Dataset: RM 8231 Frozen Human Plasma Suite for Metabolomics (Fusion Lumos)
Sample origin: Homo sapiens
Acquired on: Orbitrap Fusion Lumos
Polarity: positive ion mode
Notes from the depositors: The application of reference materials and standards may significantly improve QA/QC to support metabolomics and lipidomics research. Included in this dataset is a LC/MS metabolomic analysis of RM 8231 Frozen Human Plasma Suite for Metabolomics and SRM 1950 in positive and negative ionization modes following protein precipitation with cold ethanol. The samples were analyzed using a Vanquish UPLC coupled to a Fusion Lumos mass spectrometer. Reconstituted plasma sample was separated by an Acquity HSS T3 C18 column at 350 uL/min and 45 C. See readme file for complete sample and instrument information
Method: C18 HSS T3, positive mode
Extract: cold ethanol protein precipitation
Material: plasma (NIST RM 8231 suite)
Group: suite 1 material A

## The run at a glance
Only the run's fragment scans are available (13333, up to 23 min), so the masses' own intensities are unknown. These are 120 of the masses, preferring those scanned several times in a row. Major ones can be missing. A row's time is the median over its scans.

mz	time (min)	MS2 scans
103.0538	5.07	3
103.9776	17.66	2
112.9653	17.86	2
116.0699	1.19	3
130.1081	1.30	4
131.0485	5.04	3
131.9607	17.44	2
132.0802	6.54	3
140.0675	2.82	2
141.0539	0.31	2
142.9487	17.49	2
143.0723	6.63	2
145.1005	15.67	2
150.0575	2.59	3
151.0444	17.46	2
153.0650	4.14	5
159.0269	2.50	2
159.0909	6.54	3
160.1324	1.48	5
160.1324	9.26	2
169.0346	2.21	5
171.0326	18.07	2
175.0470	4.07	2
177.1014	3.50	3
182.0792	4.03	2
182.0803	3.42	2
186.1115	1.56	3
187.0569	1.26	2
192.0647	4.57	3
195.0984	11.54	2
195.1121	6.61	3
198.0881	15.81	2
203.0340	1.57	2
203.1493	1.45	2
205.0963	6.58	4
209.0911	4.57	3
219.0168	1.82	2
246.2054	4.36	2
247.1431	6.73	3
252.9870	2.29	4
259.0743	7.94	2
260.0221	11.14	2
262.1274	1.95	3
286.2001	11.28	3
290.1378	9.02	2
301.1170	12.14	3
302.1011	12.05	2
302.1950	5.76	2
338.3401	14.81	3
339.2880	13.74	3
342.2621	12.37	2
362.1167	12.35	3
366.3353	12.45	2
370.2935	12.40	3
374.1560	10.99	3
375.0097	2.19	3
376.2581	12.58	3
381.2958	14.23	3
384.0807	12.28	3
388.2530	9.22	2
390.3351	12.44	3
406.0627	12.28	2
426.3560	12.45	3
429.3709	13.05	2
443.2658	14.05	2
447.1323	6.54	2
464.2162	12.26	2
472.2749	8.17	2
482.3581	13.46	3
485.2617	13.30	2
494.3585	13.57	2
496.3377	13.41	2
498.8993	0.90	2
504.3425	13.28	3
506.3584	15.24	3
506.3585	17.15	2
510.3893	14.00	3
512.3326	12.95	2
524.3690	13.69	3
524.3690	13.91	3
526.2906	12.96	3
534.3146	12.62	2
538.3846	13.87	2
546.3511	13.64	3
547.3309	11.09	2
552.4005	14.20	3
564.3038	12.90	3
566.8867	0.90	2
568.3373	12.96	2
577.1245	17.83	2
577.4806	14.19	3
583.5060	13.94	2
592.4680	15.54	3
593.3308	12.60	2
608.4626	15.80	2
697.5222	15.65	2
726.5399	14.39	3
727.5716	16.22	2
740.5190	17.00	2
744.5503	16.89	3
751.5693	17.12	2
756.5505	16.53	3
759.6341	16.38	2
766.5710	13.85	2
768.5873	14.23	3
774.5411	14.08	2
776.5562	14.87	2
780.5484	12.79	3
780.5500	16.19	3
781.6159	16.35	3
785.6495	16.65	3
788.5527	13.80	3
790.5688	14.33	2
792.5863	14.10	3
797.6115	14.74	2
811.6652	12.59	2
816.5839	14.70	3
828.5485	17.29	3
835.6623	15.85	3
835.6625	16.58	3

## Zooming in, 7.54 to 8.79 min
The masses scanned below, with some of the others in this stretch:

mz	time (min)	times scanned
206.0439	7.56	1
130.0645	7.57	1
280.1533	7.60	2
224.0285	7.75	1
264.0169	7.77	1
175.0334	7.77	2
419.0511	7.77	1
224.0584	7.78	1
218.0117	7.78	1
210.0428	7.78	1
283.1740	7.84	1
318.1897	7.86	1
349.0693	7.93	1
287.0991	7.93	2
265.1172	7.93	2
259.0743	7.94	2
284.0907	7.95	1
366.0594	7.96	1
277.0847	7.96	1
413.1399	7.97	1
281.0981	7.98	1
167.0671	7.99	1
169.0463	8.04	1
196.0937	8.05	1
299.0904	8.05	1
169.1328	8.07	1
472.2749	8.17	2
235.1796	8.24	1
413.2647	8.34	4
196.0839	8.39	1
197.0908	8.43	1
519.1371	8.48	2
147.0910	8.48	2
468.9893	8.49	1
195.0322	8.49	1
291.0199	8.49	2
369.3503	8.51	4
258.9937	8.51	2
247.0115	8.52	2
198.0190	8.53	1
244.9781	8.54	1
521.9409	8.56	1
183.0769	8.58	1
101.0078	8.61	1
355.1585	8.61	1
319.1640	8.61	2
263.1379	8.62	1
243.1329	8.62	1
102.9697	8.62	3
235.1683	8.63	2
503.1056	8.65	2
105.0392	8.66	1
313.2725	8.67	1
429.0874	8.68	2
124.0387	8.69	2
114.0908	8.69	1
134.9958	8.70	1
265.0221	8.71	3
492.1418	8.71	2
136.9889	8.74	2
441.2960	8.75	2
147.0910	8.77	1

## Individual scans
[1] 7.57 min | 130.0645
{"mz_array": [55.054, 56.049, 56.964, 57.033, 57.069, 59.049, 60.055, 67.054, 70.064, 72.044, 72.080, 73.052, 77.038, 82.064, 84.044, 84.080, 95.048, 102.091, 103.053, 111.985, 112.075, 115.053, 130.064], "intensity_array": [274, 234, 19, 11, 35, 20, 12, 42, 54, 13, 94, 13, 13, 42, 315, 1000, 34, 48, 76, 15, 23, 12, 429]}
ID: Ion formula probably C9H8N+. Some main peaks are unassigned, so the spectrum may be mixed.

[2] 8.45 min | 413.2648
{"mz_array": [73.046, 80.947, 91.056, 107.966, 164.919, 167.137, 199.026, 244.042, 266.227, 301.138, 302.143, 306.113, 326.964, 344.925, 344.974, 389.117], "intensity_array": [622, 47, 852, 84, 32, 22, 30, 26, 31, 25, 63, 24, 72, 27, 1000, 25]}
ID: Ion formula C24H38NaO4+; adduct and structure open. This scan alone may not settle the call. Some main peaks are unassigned, so the spectrum may be mixed.

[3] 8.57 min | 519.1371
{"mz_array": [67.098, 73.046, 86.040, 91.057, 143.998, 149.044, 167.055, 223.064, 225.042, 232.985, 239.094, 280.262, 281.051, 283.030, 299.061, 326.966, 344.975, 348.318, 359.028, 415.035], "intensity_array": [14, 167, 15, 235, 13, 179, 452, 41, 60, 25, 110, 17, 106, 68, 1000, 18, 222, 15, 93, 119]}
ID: Low-mass fragments fit 167.055 C6H7N4O2+, 149.044 C6H5N4O+.

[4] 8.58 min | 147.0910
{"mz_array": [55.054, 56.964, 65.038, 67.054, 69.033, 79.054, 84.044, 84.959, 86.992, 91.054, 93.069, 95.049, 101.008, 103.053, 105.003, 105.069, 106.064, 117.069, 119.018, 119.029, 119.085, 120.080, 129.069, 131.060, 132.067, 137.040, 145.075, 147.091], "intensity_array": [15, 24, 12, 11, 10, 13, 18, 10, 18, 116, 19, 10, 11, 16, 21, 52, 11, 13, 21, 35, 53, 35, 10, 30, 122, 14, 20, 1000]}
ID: [M+H]+ of C9H10N2; best candidate, uncertain: Dimethylbenzimidazole, Cc1cc2nc[nH]c2cc1C.
Fragment ions: 55.054 = C4H7+; 65.038 = C5H5+; 67.054 = C5H7+; 79.054 = C6H7+; 91.054 = C7H7+; 93.069 = C7H9+; 103.053 = C8H7+; 105.069 = C8H9+; 106.064 = C7H8N+; 120.080 = C8H10N+; 131.060 = C8H7N2+; 132.067 = C8H8N2+•; 147.091 = C9H11N2+ (precursor)
Possible structures for C9H10N2 [M+H]+ (probability): Dimethylbenzimidazole, Cc1cc2nc[nH]c2cc1C (0.59); 5-methyl-1,5-dihydrocyclohepta[d]imidazole, CC1C=CC=c2[nH]cnc2=C1 (0.05); none of these (0.36)

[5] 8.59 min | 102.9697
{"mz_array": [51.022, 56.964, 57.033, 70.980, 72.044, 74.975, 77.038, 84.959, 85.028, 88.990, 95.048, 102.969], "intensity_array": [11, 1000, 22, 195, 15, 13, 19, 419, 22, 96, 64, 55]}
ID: Reads as calcium adduct ion (CaCH3O3+).

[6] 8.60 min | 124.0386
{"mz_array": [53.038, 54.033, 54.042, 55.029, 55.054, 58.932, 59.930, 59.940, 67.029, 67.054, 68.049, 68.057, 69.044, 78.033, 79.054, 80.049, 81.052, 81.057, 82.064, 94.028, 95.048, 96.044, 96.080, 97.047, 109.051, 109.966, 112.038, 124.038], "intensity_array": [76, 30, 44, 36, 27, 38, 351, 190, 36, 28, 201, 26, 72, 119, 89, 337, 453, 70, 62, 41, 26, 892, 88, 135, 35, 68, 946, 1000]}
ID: Ion C6H6NO2+, likely [M+H]+ of C6H5NO2; structure open.
Fragment ions: 53.038 = C4H5+; 68.049 = C4H6N+; 78.033 = C5H4N+; 80.049 = C5H6N+; 94.028 = C5H4NO+; 96.044 = C5H6NO+; 124.038 = C6H6NO2+ (precursor)

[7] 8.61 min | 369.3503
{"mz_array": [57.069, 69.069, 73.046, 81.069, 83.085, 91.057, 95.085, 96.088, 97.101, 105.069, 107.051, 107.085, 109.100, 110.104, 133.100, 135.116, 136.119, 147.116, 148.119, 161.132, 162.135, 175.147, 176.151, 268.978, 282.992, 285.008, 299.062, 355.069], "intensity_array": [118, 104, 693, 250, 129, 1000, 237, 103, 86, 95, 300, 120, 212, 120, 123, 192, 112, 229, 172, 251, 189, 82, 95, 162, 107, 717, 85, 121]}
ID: Ion formula C27H45+; adduct and structure open. This scan alone may not settle the call. Some main peaks are unassigned, so the spectrum may be mixed.

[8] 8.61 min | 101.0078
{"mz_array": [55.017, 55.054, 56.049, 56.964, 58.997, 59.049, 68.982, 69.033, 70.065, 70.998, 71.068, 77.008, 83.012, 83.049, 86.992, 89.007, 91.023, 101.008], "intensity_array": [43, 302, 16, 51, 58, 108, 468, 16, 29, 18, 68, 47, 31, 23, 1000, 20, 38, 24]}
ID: Reads as magnesium adduct ion (MgC2H5O3+).

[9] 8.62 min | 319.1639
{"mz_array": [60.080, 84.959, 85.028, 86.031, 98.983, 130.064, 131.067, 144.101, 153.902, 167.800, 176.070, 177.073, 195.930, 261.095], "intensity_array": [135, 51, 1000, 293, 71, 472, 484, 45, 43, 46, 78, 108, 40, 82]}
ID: [M+H]+ of C17H22N2O4, probably C[N+](C)(C)CC(CC(=O)[O-])OC(=O)Cc1c[nH]c2ccccc12.
Fragment ions: 60.080 = C3H10N+ protonated trimethylamine; 85.028 = C4H5O2+ acylcarnitine marker; 130.064 = C9H8N+ indolylmethyl (quinolinium); 144.101 = C7H14NO2+ (*C(CC(=O)[O-])C[N+](C)(C)C); 176.070 = C10H10NO2+ (*OC(=O)Cc1c[nH]c2ccccc12)
Possible structures for C17H22N2O4 [M+H]+ (probability): C[N+](C)(C)CC(CC(=O)[O-])OC(=O)Cc1c[nH]c2ccccc12 (0.70); none of these (0.30)

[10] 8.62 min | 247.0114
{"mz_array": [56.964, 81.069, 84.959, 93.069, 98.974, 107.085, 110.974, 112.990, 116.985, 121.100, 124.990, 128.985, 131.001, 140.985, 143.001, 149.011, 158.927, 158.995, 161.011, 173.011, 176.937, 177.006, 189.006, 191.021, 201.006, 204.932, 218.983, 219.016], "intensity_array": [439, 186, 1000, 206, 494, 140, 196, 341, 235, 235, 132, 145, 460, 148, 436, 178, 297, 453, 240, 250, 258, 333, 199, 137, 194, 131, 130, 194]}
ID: Reads as calcium adduct ion (CaC7H11O7+).

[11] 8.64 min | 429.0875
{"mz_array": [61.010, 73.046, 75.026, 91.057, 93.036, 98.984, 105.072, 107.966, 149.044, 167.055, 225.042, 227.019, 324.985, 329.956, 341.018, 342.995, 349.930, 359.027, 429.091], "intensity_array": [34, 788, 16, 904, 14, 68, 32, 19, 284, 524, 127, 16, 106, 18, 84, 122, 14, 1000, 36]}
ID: Reads as siloxane background ion.

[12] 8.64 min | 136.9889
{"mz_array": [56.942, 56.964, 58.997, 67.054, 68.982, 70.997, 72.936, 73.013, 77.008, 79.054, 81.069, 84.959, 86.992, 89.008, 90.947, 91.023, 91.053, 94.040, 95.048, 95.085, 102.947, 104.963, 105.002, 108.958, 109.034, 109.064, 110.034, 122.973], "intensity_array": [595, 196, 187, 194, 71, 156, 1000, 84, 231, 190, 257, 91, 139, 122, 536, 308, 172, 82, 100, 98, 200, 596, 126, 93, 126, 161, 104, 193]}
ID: Reads as iron adduct ion (FeC2H9O3+).

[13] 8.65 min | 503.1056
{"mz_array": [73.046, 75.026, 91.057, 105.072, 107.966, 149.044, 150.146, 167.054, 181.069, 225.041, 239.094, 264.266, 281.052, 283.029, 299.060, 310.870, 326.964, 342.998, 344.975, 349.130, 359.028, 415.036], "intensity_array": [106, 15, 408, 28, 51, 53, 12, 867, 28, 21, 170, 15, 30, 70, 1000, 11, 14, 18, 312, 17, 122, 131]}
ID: Reads as siloxane background ion.

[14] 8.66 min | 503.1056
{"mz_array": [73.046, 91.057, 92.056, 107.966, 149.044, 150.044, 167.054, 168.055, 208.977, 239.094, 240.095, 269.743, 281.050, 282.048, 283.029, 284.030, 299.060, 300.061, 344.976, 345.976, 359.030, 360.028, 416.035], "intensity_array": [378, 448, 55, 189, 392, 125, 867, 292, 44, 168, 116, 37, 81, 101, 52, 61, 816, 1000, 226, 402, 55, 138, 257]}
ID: Reads as siloxane background ion.

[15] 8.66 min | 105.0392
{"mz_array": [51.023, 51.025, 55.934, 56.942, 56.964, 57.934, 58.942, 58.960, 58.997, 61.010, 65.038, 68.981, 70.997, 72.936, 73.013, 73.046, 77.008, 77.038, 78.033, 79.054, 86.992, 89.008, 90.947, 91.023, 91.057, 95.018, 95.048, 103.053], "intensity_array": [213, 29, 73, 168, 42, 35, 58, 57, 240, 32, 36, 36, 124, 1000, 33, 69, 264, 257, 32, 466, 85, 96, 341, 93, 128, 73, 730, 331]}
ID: Losses from the precursor: C2H4 to 77.008, C2H6O to 58.997.

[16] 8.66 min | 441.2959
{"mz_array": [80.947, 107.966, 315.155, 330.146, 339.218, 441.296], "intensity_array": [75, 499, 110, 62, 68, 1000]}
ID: Ion formula probably C26H42NaO4+.

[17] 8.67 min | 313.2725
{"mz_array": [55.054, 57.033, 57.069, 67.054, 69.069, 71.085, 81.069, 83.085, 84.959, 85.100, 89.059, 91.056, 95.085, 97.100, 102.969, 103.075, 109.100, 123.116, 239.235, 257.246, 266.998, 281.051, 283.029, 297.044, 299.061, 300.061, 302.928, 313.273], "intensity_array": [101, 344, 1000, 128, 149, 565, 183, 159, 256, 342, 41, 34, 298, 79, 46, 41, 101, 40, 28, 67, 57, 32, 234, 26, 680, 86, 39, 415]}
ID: A weak lead: MG 16:0, C19H38O4, [M+H-H2O]+.
Fragment ions: 55.054 = C4H7+; 57.033 = C3H5O+; 57.069 = C4H9+; 67.054 = C5H7+; 69.069 = C5H9+; 71.085 = C5H11+; 81.069 = C6H9+; 83.085 = C6H11+; 85.100 = C6H13+; 95.085 = C7H11+; 97.100 = C7H13+; 103.075 = C5H11O2+; 109.100 = C8H13+; 123.116 = C9H15+; 257.246 = C16H33O2+; 313.273 = C19H37O3+ (precursor)

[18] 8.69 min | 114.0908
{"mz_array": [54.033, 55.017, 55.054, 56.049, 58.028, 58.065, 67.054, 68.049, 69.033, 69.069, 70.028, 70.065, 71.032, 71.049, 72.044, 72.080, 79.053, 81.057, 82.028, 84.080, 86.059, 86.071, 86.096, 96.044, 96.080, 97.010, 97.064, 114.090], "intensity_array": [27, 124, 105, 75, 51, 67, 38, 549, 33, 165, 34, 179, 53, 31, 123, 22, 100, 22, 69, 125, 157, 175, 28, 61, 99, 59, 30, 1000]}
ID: Ion C6H12NO+, likely [M+H]+ of C6H11NO; structure open.
Fragment ions: 54.033 = C3H4N+; 55.017 = C3H3O+; 55.054 = C4H7+; 56.049 = C3H6N+; 58.028 = C2H4NO+; 58.065 = C3H8N+; 67.054 = C5H7+; 68.049 = C4H6N+; 69.033 = C4H5O+; 69.069 = C5H9+; 70.028 = C3H4NO+; 70.065 = C4H8N+; 71.049 = C4H7O+; 72.044 = C3H6NO+; 72.080 = C4H10N+; 79.053 = C6H7+; 84.080 = C5H10N+; 86.059 = C4H8NO+; 86.096 = C5H12N+; 96.080 = C6H10N+; 97.064 = C6H9O+; 114.090 = C6H12NO+ (precursor)
Possible structures for C6H11NO [M+H]+ (probability): Caprolactam, OC1=NCCCCC1 (0.33); 2-imino-4-methylpentanal, CC(C)CC(=N)C=O (0.05); 2-iminohexanal, CCCCC(=N)C=O (0.05); none of these (0.57)

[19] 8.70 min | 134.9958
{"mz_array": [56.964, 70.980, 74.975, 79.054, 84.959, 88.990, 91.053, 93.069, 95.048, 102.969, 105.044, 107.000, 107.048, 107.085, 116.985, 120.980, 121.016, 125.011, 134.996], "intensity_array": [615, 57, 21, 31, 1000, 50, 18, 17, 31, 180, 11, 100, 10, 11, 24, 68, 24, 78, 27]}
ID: Reads as calcium adduct ion (CaC2H7O4+).

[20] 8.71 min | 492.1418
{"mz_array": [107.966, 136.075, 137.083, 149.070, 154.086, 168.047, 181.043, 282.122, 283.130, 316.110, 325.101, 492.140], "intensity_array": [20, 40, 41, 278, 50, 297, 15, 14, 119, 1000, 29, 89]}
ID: Ion formula probably C22H26N3O8S+.
Fragment ions: 136.075 = C8H10NO+; 149.070 = C8H9N2O+; 154.086 = C8H12NO2+; 168.047 = C8H10NOS+; 316.110 = C16H18N3O2S+; 492.140 = C22H26N3O8S+ (precursor)
Possible structures for C22H25N3O8S [M+H]+ (probability): COc1ccc2nc(SCc3ncc(C)c(OC4OC(C(=O)O)C(O)C(O)C4O)c3C)[nH]c2c1 (in silico) (0.10); none of these (0.90)

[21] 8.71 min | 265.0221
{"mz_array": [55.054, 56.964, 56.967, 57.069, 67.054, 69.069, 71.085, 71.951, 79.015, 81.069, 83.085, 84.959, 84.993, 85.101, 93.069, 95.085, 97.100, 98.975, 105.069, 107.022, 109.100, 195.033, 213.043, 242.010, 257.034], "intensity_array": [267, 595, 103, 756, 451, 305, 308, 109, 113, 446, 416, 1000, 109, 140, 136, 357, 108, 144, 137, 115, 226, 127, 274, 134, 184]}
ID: Reads as calcium adduct ion (CaC7H13O8+). This scan alone may not settle the call.

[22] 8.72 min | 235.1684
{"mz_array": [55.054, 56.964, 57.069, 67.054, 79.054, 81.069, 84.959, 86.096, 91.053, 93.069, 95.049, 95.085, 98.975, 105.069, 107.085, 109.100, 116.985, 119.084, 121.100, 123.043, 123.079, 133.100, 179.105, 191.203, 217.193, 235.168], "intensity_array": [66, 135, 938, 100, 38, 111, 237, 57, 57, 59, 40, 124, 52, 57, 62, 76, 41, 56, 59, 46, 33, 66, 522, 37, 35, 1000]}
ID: Tentatively 3,5-Ditert-butyl-4-hydroxybenzaldehyde, CC(C)(C)c1cc(C=O)cc(C(C)(C)C)c1O or a related isomer (C15H22O2, [M+H]+).
Fragment ions: 55.054 = C4H7+; 57.069 = C4H9+; 67.054 = C5H7+; 79.054 = C6H7+; 81.069 = C6H9+; 91.053 = C7H7+; 93.069 = C7H9+; 95.049 = C6H7O+; 95.085 = C7H11+; 105.069 = C8H9+; 107.085 = C8H11+; 109.100 = C8H13+; 119.084 = C9H11+; 121.100 = C9H13+; 123.043 = C7H7O2+; 133.100 = C10H13+; 179.105 = C11H15O2+; 235.168 = C15H23O2+ (precursor)
Possible structures for C15H22O2 [M+H]+ (probability): 3,5-Ditert-butyl-4-hydroxybenzaldehyde, CC(C)(C)c1cc(C=O)cc(C(C)(C)C)c1O (0.36); 3,5-Di-tert-butylsalicylaldehyde, CC(C)(C)c1cc(C=O)c(O)c(C(C)(C)C)c1 (0.12); none of these (0.52)

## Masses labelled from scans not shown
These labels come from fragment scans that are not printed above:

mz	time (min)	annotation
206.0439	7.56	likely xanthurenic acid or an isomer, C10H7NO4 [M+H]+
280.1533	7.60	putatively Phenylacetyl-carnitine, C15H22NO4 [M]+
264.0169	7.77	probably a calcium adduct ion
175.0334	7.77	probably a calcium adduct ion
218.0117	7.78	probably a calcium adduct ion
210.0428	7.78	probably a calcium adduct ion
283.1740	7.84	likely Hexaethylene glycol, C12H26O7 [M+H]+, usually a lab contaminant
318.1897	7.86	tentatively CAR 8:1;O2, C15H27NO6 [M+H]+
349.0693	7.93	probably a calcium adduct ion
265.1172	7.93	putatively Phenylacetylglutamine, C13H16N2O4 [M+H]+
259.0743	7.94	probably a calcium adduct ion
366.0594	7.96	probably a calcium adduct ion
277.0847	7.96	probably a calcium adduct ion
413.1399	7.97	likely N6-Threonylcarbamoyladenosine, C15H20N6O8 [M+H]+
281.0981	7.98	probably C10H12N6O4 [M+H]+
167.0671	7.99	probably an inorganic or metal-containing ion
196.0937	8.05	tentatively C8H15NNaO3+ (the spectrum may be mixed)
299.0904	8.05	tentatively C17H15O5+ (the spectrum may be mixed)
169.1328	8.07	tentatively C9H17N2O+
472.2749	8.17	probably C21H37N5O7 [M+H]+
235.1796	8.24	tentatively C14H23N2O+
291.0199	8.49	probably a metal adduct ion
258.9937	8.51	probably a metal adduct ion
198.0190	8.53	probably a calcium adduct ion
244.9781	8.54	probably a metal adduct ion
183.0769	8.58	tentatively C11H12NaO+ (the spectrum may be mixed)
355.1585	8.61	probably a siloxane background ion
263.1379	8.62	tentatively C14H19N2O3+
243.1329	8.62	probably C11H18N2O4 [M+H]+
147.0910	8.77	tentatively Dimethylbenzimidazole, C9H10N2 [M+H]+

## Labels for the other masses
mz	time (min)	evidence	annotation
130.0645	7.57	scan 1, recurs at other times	tentatively C9H8N+ (the spectrum may be mixed) (perhaps background, or a peak's tail)
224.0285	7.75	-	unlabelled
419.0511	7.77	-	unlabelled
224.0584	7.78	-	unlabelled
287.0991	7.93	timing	probably [M+Na]+ of the molecule that gives 265.1172 (putatively Phenylacetylglutamine)
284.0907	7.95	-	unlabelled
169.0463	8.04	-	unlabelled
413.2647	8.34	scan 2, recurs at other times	probably C24H38NaO4+ (the spectrum may be mixed) (perhaps background, or a peak's tail)
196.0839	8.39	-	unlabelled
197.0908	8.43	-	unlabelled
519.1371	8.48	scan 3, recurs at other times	unlabelled (perhaps background, or a peak's tail)
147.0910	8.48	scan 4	tentatively Dimethylbenzimidazole, C9H10N2 [M+H]+
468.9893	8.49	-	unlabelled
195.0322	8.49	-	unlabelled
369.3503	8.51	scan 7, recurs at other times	probably C27H45+ (the spectrum may be mixed) (perhaps background, or a peak's tail)
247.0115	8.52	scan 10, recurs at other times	probably a calcium adduct ion (perhaps background, or a peak's tail)
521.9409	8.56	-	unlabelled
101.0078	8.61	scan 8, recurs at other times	probably a magnesium adduct ion (perhaps background, or a peak's tail)
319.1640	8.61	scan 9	likely C[N+](C)(C)CC(CC(=O)[O-])OC(=O)Cc1c[nH]c2ccccc12, C17H22N2O4 [M+H]+
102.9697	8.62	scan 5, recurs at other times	probably a calcium adduct ion (perhaps background, or a peak's tail)
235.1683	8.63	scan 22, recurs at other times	tentatively 3,5-Ditert-butyl-4-hydroxybenzaldehyde or an isomer, C15H22O2 [M+H]+, usually a lab contaminant (perhaps background, or a peak's tail)
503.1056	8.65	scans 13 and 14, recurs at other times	probably a siloxane background ion (perhaps background, or a peak's tail)
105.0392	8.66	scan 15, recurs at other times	unlabelled (perhaps background, or a peak's tail)
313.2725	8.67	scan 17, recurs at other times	tentatively MG 16:0, C19H38O4 [M+H-H2O]+ (perhaps background, or a peak's tail)
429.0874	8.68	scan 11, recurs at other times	probably a siloxane background ion (perhaps background, or a peak's tail)
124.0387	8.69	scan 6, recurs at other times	probably C6H5NO2 [M+H]+ (perhaps background, or a peak's tail)
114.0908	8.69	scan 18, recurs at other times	probably C6H11NO [M+H]+ (perhaps background, or a peak's tail)
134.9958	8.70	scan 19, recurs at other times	probably a calcium adduct ion (perhaps background, or a peak's tail)
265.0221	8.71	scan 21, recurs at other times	probably a calcium adduct ion (perhaps background, or a peak's tail)
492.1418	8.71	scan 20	tentatively C22H26N3O8S+
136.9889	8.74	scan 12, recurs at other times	probably an iron adduct ion (perhaps background, or a peak's tail)
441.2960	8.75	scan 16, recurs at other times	tentatively C26H42NaO4+ (perhaps background, or a peak's tail)

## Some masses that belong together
- At 7.93 min, 2 masses probably come from one molecule, putatively Phenylacetylglutamine (C13H16N2O4): 265.1172 [M+H]+ and 287.0991 [M+Na]+.